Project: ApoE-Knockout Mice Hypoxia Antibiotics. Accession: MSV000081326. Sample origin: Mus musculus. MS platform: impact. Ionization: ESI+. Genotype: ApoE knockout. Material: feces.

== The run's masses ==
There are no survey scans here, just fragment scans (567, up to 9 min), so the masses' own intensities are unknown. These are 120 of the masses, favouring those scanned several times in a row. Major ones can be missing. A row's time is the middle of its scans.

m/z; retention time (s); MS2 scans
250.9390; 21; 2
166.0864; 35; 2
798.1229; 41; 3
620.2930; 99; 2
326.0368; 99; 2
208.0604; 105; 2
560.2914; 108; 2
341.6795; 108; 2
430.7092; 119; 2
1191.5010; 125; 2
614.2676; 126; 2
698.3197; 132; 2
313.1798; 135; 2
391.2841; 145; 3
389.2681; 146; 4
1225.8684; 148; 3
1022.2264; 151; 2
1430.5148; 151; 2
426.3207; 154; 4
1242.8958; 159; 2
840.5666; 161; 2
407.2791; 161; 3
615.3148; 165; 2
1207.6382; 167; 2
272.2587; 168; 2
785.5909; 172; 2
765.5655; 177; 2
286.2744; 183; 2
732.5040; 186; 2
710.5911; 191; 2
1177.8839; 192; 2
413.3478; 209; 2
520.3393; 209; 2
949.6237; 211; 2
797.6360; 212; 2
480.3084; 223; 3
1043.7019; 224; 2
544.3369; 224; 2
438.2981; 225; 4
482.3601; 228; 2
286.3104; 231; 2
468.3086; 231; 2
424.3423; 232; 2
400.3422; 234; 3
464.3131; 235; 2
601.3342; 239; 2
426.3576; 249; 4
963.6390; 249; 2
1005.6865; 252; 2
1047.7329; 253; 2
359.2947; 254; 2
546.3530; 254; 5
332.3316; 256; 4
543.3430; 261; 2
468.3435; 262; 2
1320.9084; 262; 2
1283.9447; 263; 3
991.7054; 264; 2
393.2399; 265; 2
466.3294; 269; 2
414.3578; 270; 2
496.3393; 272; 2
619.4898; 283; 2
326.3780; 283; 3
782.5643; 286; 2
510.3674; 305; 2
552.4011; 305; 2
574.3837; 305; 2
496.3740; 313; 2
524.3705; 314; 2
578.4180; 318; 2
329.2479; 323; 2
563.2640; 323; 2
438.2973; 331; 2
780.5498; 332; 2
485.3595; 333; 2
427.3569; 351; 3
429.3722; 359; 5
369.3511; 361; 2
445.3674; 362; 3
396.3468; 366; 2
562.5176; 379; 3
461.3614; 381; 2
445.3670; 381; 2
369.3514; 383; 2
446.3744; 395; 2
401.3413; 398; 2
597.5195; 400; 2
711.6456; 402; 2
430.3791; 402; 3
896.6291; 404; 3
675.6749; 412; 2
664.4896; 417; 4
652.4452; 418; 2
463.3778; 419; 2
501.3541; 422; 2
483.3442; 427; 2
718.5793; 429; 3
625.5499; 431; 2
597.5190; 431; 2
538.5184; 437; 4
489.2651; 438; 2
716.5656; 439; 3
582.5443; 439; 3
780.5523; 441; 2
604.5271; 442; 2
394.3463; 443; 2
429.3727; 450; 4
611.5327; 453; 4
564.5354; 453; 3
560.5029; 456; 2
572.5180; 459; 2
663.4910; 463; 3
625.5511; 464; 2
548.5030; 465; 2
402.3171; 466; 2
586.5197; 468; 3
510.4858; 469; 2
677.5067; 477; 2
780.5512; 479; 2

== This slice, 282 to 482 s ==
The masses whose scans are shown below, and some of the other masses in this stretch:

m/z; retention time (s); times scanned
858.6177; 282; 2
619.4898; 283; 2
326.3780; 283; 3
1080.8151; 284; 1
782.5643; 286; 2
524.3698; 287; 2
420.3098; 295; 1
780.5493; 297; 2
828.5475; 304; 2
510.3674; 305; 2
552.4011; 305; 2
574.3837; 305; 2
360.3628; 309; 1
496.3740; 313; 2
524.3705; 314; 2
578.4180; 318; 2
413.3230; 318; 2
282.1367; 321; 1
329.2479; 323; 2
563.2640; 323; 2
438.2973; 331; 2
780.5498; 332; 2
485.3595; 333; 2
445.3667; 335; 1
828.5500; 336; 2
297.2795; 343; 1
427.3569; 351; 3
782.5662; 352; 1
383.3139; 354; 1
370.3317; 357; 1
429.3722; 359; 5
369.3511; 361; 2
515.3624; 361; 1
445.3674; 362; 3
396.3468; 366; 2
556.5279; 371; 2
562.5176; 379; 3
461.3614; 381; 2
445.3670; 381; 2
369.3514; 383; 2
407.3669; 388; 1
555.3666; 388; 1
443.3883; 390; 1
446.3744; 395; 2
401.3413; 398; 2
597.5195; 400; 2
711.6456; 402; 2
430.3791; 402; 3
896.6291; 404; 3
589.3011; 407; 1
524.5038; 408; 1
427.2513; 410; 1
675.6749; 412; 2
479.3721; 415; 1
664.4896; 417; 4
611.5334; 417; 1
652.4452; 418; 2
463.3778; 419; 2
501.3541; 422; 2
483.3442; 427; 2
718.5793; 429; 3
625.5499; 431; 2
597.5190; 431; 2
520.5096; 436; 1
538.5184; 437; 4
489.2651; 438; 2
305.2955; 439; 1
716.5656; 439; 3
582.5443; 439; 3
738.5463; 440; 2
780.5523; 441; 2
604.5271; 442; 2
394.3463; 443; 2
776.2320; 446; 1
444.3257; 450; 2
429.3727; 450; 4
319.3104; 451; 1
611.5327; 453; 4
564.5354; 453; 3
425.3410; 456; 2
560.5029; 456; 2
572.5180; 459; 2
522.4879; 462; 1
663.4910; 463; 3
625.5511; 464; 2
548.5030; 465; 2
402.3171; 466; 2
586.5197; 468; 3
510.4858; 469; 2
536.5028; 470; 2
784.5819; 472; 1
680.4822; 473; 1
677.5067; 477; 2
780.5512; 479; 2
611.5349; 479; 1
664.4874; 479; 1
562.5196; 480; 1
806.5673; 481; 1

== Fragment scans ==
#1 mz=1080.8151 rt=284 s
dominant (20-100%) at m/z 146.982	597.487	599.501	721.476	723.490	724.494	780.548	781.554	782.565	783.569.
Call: No annotation.

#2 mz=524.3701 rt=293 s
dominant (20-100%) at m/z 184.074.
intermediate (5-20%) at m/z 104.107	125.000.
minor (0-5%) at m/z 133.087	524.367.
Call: Fragments are those of a lysophosphatidylcholine. Mass fits LPC 18:0, C26H54NO7P, as [M+H]+.

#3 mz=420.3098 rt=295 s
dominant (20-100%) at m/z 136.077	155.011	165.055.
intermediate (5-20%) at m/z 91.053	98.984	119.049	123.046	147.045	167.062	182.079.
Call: [M+H]+ of C25H41NO4; probably Tyr-C16:0, CCCCCCCCCCCCCCCC(=O)NC(Cc1ccc(O)cc1)C(=O)O or a near isomer. Estimated probability 0.76. Likely class: Carboxylic acids and derivatives.
Possible structures for C25H41NO4 [M+H]+ (probability): 0.45 Tyr-C16:0, CCCCCCCCCCCCCCCC(=O)NC(Cc1ccc(O)cc1)C(=O)O | 0.04 ethyl 3-(4-hydroxyphenyl)-2-(tetradecanoylamino)propanoate, CCCCCCCCCCCCCC(=O)NC(Cc1ccc(O)cc1)C(=O)OCC | 0.51 something else

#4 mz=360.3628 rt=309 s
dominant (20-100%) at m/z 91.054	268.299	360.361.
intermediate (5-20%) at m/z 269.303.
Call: [M]+ of C25H46N; probably Cetalkonium, CCCCCCCCCCCCCCCC[N+](C)(C)Cc1ccccc1 or a near isomer. Estimated probability 0.82. Likely class: Benzene and substituted derivatives. A better scan would help confirm this.
Possible structures for C25H46N [M]+ (probability): 0.39 Cetalkonium, CCCCCCCCCCCCCCCC[N+](C)(C)Cc1ccccc1 | 0.61 something else

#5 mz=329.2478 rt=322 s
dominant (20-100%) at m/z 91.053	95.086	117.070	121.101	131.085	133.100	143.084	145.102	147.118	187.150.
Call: Ion formula C22H33O2+; adduct and structure open. Estimated probability 1.00.

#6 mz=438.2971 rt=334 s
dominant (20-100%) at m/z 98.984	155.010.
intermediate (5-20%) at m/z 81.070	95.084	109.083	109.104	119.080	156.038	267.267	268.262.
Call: Ion formula C21H45NO6P+; adduct and structure open. Estimated probability 0.94.

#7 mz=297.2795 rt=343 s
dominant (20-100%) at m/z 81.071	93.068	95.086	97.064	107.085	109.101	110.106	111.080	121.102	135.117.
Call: Ion formula C19H37O2+; adduct and structure open. Estimated probability 1.00.

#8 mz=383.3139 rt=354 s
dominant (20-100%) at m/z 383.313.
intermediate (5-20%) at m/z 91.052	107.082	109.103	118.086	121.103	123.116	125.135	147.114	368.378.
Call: Ion formula probably C23H43O4+.

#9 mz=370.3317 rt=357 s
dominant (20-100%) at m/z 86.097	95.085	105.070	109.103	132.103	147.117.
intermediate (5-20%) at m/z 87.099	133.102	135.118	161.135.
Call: Ion formula C22H44NO3+; adduct and structure open.

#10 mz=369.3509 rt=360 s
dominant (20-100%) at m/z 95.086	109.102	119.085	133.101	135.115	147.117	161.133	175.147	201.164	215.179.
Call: Precursor ion composition C27H45+; no structure assigned.

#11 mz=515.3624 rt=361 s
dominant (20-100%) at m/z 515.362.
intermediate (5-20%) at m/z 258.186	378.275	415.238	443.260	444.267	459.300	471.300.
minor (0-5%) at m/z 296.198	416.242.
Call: Neutral losses: C4H8 to 459.300.

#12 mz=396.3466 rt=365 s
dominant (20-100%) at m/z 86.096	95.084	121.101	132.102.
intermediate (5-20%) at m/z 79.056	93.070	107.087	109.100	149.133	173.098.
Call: A weak lead: FA 18:1 amide of leucine, C24H45NO3, [M+H]+. Estimated probability 0.62.

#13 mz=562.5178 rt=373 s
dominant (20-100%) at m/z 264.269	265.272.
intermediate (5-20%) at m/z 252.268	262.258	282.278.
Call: The fragments point to ceramide: Cer 18:1;O2/18:2, C36H67NO3, [M+H]+. Double-bond positions are not determined.

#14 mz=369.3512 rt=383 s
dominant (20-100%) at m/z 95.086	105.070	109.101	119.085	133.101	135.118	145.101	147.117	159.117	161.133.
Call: Ion formula C27H45+; adduct and structure open. Estimated probability 1.00. Likely class: Steroids and steroid derivatives.

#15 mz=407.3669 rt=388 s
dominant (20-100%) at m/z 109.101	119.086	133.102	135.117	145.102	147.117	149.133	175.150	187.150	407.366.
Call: Ion formula probably C30H47+. Estimated probability 0.54.

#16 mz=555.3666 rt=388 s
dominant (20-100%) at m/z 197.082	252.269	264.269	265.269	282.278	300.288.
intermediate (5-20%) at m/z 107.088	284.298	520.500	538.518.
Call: Ion formula probably C34H51O6+. This ion alone may not settle the call. Some main peaks are unassigned, so the spectrum may be mixed.

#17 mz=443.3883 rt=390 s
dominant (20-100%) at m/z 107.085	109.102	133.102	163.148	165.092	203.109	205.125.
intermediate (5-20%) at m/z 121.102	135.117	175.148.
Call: Ion formula C30H51O2+; adduct and structure open. Estimated probability 0.98. Likely class: Prenol lipids.

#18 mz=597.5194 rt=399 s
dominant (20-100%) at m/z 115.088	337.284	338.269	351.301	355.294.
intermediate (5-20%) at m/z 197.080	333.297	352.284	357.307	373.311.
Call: Likely formula C35H68N2O5 ([M+H]+, ion C35H69N2O5+). Estimated probability 0.99. Likely class: Carboxylic acids and derivatives.
Possible structures for C35H68N2O5 [M+H]+ (probability): 0.08 CCCCCCCCCCCCC(CC(=O)NC(CCCN)C(=O)O)OC(=O)CCCCCCCCCCCC(C)C (in silico) | 0.07 CCCCCCCCCCCCCCC(=O)OC(CCCCCCC)CCCCCCC(=O)NC(CCCN)C(=O)O | 0.06 NAOrn 14:0/16:0, CCCCCCCCCCCCCC(=O)OC(CCCCCCCC)CCCCCCC(=O)NC(CCCN)C(=O)O | 0.03 CCCCCCCCCCCCCC(=O)OC(CCCCCCCCCCCCC)CC(=O)NC(CCCN)C(=O)O (in silico) | 0.76 something else

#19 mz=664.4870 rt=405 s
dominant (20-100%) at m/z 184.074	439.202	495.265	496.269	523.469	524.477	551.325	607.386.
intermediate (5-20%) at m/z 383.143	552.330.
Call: Ion formula C35H71NO8P+; adduct and structure open. Some main peaks are unassigned, so the spectrum may be mixed.

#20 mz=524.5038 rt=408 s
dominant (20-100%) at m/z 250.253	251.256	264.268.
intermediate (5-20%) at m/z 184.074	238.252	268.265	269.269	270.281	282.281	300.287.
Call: Likely formula C33H65NO3 ([M+H]+, ion C33H66NO3+). Estimated probability 0.92. Likely class: Sphingolipids.

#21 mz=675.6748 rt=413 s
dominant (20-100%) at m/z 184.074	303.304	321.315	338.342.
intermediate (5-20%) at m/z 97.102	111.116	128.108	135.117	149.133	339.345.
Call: Possibly a dimer of the ion at 338.342. By mass alone: 149.133 C11H17+, 135.117 C10H15+, 128.108 C7H14NO+, 111.116 C8H15+, 97.102 C7H13+.

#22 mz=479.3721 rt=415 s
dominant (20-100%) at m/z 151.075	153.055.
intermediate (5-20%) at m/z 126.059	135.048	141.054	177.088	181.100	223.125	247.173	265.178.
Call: Ion formula C29H51O5+; adduct and structure open. Estimated probability 0.90.

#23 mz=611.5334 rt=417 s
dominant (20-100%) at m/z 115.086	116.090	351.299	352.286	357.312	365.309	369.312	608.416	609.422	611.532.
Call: [M+H]+ of C36H70N2O5; a weak lead is CCCCCCCCCCCCCC(=O)OC(CCCCCCCC)CCCCCCCC(=O)NC(CCCN)C(=O)O or something close to it. Estimated probability 0.52.
Possible structures for C36H70N2O5 [M+H]+ (probability): 0.34 CCCCCCCCCCCCCC(=O)OC(CCCCCCCC)CCCCCCCC(=O)NC(CCCN)C(=O)O | 0.21 NAOrn 15:0/16:0, CCCCCCCCCCCCCCC(=O)OC(CCCCCCCC)CCCCCCC(=O)NC(CCCN)C(=O)O | 0.06 (3-(tetradecanoyloxy)hexadecanoyl)lysine, CCCCCCCCCCCCCC(=O)OC(CCCCCCCCCCCCC)CC(=O)NC(CCCCN)C(=O)O | 0.05 5-amino-2-(9-decanoyloxyhenicosanoylamino)pentanoic acid, CCCCCCCCCCCCC(CCCCCCCC(=O)NC(CCCN)C(=O)O)OC(=O)CCCCCCCCC | 0.04 5-amino-2-(9-undecanoyloxyicosanoylamino)pentanoic acid, CCCCCCCCCCCC(CCCCCCCC(=O)NC(CCCN)C(=O)O)OC(=O)CCCCCCCCCC | 0.30 something else

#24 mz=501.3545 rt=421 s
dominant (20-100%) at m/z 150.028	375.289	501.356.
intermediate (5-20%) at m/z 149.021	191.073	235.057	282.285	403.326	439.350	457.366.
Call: Neutral losses: CO2 to 457.366.

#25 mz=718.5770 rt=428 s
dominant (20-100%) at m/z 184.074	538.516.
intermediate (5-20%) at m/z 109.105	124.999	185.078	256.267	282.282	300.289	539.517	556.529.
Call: ether phosphatidylcholine; PC O-32:1; C40H80NO7P; [M+H]+.

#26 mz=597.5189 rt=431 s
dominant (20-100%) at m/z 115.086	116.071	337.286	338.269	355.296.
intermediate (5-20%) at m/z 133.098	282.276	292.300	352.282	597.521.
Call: Likely formula C35H68N2O5 ([M+H]+, ion C35H69N2O5+). Estimated probability 0.99. Likely class: Carboxylic acids and derivatives.
Possible structures for C35H68N2O5 [M+H]+ (probability): 0.05 CCCCCCCCCCCCCCC(=O)OC(CCCCCCC)CCCCCCC(=O)NC(CCCN)C(=O)O | 0.05 CCCCCCCCCCCCC(CC(=O)NC(CCCN)C(=O)O)OC(=O)CCCCCCCCCCCC(C)C (in silico) | 0.03 CC(C)CCCCCCCCCCCC(=O)OC(CCCCCCCCCC(C)C)CC(=O)NC(CCCN)C(=O)O (in silico) | 0.87 something else

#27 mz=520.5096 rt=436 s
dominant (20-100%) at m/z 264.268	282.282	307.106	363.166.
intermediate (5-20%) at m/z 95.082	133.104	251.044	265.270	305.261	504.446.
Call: Ion formula C34H66NO2+; adduct and structure open.

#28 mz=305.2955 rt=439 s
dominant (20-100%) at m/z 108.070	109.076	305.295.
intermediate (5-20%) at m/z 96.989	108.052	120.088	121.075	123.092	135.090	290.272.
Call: Ion formula probably C20H37N2+.

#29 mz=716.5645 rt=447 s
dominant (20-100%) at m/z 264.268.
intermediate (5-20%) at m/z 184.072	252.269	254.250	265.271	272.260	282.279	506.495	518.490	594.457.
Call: Tentative: HexCer 34:1;O3 (C40H77NO9, [M+H]+). Sum composition; the individual chains are not resolved. Compound class: hexosylceramide.

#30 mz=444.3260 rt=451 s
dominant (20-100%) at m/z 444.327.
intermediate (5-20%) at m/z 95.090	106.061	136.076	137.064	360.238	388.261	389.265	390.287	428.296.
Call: Neutral losses: C4H8 to 388.261.

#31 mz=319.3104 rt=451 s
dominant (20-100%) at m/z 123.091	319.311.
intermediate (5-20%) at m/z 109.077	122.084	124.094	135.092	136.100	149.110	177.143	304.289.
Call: Ion formula probably C21H39N2+. A better scan would help confirm this. Estimated probability 0.84.

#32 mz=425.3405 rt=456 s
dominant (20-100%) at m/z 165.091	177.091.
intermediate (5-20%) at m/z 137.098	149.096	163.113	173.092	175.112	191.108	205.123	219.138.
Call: [M+H]+ of C29H44O2; best candidate, uncertain: alpha-Tocotrienol, CC(C)=CCCC(C)=CCCC(C)=CCCC1(C)CCc2c(C)c(O)c(C)c(C)c2O1. Estimated probability 0.66.
Possible structures for C29H44O2 [M+H]+ (probability): 0.66 alpha-Tocotrienol, CC(C)=CCCC(C)=CCCC(C)=CCCC1(C)CCc2c(C)c(O)c(C)c(C)c2O1 | 0.34 something else

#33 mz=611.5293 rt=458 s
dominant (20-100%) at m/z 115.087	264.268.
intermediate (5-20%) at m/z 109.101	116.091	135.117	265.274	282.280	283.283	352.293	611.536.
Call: Likely formula C36H70N2O5 ([M+H]+, ion C36H71N2O5+). A better scan would help confirm this. Estimated probability 0.71.
Possible structures for C36H70N2O5 [M+H]+ (probability): 0.17 CCCCCCCCCCCCCC(=O)OC(CCCCCCCC)CCCCCCCC(=O)NC(CCCN)C(=O)O | 0.11 NAOrn 15:0/16:0, CCCCCCCCCCCCCCC(=O)OC(CCCCCCCC)CCCCCCC(=O)NC(CCCN)C(=O)O | 0.04 (3-(tetradecanoyloxy)hexadecanoyl)lysine, CCCCCCCCCCCCCC(=O)OC(CCCCCCCCCCCCC)CC(=O)NC(CCCCN)C(=O)O | 0.03 5-amino-2-(9-decanoyloxyhenicosanoylamino)pentanoic acid, CCCCCCCCCCCCC(CCCCCCCC(=O)NC(CCCN)C(=O)O)OC(=O)CCCCCCCCC | 0.65 something else

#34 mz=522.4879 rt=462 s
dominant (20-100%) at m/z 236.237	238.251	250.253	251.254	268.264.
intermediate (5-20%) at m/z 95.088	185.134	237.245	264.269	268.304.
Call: Probably Cer 33:2;O2, C33H63NO3, as [M+H]+. Estimated probability 0.76.

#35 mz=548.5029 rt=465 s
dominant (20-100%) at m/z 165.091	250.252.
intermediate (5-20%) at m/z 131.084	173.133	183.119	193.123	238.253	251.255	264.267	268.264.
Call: A weak lead: Cer 35:3;O2, C35H65NO3, [M+H]+. Estimated probability 0.56.

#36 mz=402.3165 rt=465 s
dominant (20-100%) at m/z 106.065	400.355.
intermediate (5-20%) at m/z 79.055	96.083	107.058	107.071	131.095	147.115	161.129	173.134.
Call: By mass alone: 106.065 C7H8N+, 79.055 C6H7+.

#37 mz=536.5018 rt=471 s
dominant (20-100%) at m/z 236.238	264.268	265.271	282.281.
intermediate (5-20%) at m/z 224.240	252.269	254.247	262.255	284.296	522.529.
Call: Cer 34:2;O2, C34H65NO3, [M+H]+; ceramide by its class-specific fragments.

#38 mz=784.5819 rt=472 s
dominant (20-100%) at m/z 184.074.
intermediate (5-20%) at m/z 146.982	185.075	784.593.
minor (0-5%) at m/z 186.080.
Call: Likely formula C44H82NO8P ([M+H]+, ion C44H83NO8P+). Estimated probability 0.95. Likely class: Glycerophospholipids.

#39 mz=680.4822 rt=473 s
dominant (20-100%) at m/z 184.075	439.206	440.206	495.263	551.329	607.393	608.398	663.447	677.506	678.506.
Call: Ion formula C42H67NO4P+; adduct and structure open. Estimated probability 0.91.

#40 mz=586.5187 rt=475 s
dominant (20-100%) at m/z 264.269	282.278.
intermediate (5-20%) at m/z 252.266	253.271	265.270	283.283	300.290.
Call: Probably Cer 38:5;O2, C38H67NO3, as [M+H]+. A better scan would help confirm this. Estimated probability 0.71.

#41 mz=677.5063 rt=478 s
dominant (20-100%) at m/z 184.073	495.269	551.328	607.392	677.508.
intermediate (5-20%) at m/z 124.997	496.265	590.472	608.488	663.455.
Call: Unassigned.

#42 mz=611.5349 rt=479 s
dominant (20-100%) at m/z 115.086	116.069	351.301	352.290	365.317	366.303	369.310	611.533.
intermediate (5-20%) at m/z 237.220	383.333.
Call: [M+H]+ of C36H70N2O5; a weak lead is CCCCCCCCCCCCCC(=O)OC(CCCCCCCC)CCCCCCCC(=O)NC(CCCN)C(=O)O or something close to it. Estimated probability 0.52. Likely class: Carboxylic acids and derivatives.
Possible structures for C36H70N2O5 [M+H]+ (probability): 0.36 CCCCCCCCCCCCCC(=O)OC(CCCCCCCC)CCCCCCCC(=O)NC(CCCN)C(=O)O | 0.17 NAOrn 15:0/16:0, CCCCCCCCCCCCCCC(=O)OC(CCCCCCCC)CCCCCCC(=O)NC(CCCN)C(=O)O | 0.06 CCCCCCCCCCCCCCCC(=O)OC(CCCCCCC)CCCCCCC(=O)NC(CCCN)C(=O)O | 0.05 (3-(tetradecanoyloxy)hexadecanoyl)lysine, CCCCCCCCCCCCCC(=O)OC(CCCCCCCCCCCCC)CC(=O)NC(CCCCN)C(=O)O | 0.03 CCCCCCCCCCCCCCCCC(=O)OC(CCCCCC)CCCCCCC(=O)NC(CCCN)C(=O)O | 0.33 something else

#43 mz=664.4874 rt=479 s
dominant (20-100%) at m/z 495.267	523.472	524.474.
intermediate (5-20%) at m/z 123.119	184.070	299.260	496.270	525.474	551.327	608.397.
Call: Ion formula C35H71NO8P+; adduct and structure open. Estimated probability 0.93. Likely class: Glycerophospholipids.

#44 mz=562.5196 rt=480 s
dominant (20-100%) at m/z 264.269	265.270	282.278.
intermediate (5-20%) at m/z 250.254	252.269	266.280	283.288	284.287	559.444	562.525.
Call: ceramide; Cer 18:1;O2/18:2; C36H67NO3; [M+H]+. Double-bond positions are not determined.

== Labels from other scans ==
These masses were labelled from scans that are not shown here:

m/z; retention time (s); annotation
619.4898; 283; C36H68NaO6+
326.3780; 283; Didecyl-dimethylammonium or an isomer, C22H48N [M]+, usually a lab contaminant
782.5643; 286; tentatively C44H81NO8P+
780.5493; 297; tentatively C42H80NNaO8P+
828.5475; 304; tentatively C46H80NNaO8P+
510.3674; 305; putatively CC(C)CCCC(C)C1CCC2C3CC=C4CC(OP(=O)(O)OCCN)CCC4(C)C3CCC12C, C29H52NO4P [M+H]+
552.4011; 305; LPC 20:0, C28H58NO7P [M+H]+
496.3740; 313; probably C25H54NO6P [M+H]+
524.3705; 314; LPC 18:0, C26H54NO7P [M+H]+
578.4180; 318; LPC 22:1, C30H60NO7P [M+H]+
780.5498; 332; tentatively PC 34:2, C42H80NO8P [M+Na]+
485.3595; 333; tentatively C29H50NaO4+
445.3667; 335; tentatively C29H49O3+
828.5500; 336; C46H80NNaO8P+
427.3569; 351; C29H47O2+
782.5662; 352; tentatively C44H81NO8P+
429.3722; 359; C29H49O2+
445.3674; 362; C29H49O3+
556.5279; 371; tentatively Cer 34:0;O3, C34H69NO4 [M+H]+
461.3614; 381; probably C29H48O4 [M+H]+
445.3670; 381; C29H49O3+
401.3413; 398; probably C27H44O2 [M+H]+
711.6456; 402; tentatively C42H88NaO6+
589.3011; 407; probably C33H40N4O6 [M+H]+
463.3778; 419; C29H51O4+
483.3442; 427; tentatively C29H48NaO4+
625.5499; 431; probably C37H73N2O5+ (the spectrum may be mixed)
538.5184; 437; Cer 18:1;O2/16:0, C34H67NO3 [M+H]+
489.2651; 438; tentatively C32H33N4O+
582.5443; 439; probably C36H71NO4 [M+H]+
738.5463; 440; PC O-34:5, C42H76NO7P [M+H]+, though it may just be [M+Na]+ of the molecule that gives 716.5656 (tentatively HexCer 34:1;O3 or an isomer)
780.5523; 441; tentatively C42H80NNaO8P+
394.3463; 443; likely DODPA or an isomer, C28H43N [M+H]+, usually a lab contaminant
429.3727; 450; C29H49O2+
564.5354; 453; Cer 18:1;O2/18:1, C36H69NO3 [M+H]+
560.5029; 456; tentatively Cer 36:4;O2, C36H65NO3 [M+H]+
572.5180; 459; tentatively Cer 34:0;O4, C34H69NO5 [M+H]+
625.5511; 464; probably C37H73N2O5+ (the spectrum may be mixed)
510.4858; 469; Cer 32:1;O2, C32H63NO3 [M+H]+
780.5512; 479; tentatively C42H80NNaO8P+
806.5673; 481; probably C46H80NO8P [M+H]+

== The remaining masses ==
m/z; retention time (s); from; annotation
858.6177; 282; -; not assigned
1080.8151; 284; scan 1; not assigned
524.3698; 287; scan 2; LPC 18:0, C26H54NO7P [M+H]+
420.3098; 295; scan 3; likely Tyr-C16:0 or an isomer, C25H41NO4 [M+H]+
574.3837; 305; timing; probably [M+Na]+ of the molecule that gives 552.4011 (LPC 20:0)
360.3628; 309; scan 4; likely Cetalkonium or an isomer, C25H46N [M]+, usually a lab contaminant
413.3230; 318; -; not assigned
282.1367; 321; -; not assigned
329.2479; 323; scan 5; C22H33O2+
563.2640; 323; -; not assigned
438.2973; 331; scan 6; C21H45NO6P+
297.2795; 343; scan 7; C19H37O2+
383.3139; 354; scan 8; tentatively C23H43O4+
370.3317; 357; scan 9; probably C22H44NO3+
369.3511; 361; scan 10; C27H45+
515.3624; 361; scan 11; not assigned
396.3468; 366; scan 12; tentatively FA 18:1 amide of leucine, C24H45NO3 [M+H]+
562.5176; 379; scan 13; Cer 18:1;O2/18:2, C36H67NO3 [M+H]+
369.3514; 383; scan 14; C27H45+
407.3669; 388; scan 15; tentatively C30H47+
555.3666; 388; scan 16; tentatively C34H51O6+ (the spectrum may be mixed)
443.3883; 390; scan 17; C30H51O2+
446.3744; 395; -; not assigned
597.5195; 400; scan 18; probably C35H68N2O5 [M+H]+
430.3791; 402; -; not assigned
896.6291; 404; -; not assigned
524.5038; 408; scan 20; probably C33H65NO3 [M+H]+
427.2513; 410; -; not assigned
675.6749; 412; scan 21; not assigned
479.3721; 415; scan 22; C29H51O5+
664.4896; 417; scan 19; probably C35H71NO8P+ (the spectrum may be mixed)
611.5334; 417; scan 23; tentatively CCCCCCCCCCCCCC(=O)OC(CCCCCCCC)CCCCCCCC(=O)NC(CCCN)C(=O)O or an isomer, C36H70N2O5 [M+H]+
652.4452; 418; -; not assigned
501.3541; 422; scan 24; not assigned
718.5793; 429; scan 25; PC O-32:1, C40H80NO7P [M+H]+
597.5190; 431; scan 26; probably C35H68N2O5 [M+H]+
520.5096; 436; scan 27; probably C34H66NO2+
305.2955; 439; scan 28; tentatively C20H37N2+
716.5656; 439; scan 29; tentatively HexCer 34:1;O3 or an isomer, C40H77NO9 [M+H]+
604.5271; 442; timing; probably [M+Na]+ of the molecule that gives 582.5443 (C36H71NO4)
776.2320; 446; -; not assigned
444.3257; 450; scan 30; not assigned
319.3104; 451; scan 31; tentatively C21H39N2+
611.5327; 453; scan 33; probably C36H70N2O5 [M+H]+
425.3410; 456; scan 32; tentatively alpha-Tocotrienol, C29H44O2 [M+H]+
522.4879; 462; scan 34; likely Cer 33:2;O2, C33H63NO3 [M+H]+
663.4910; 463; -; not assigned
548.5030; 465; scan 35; tentatively Cer 35:3;O2, C35H65NO3 [M+H]+
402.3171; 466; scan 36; not assigned
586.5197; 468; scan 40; likely Cer 38:5;O2, C38H67NO3 [M+H]+
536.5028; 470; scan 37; Cer 34:2;O2, C34H65NO3 [M+H]+
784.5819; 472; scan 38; probably C44H82NO8P [M+H]+
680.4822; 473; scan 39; C42H67NO4P+
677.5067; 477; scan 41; not assigned
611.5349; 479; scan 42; tentatively CCCCCCCCCCCCCC(=O)OC(CCCCCCCC)CCCCCCCC(=O)NC(CCCN)C(=O)O or an isomer, C36H70N2O5 [M+H]+
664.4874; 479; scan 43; C35H71NO8P+
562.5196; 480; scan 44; Cer 18:1;O2/18:2, C36H67NO3 [M+H]+

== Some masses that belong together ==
- At 305 s, 2 masses probably come from one molecule, LPC 20:0 (C28H58NO7P): 552.4011 [M+H]+ and 574.3837 [M+Na]+.
- At 439 s, 2 masses probably come from one molecule, C36H71NO4: 582.5443 [M+H]+ and 604.5271 [M+Na]+.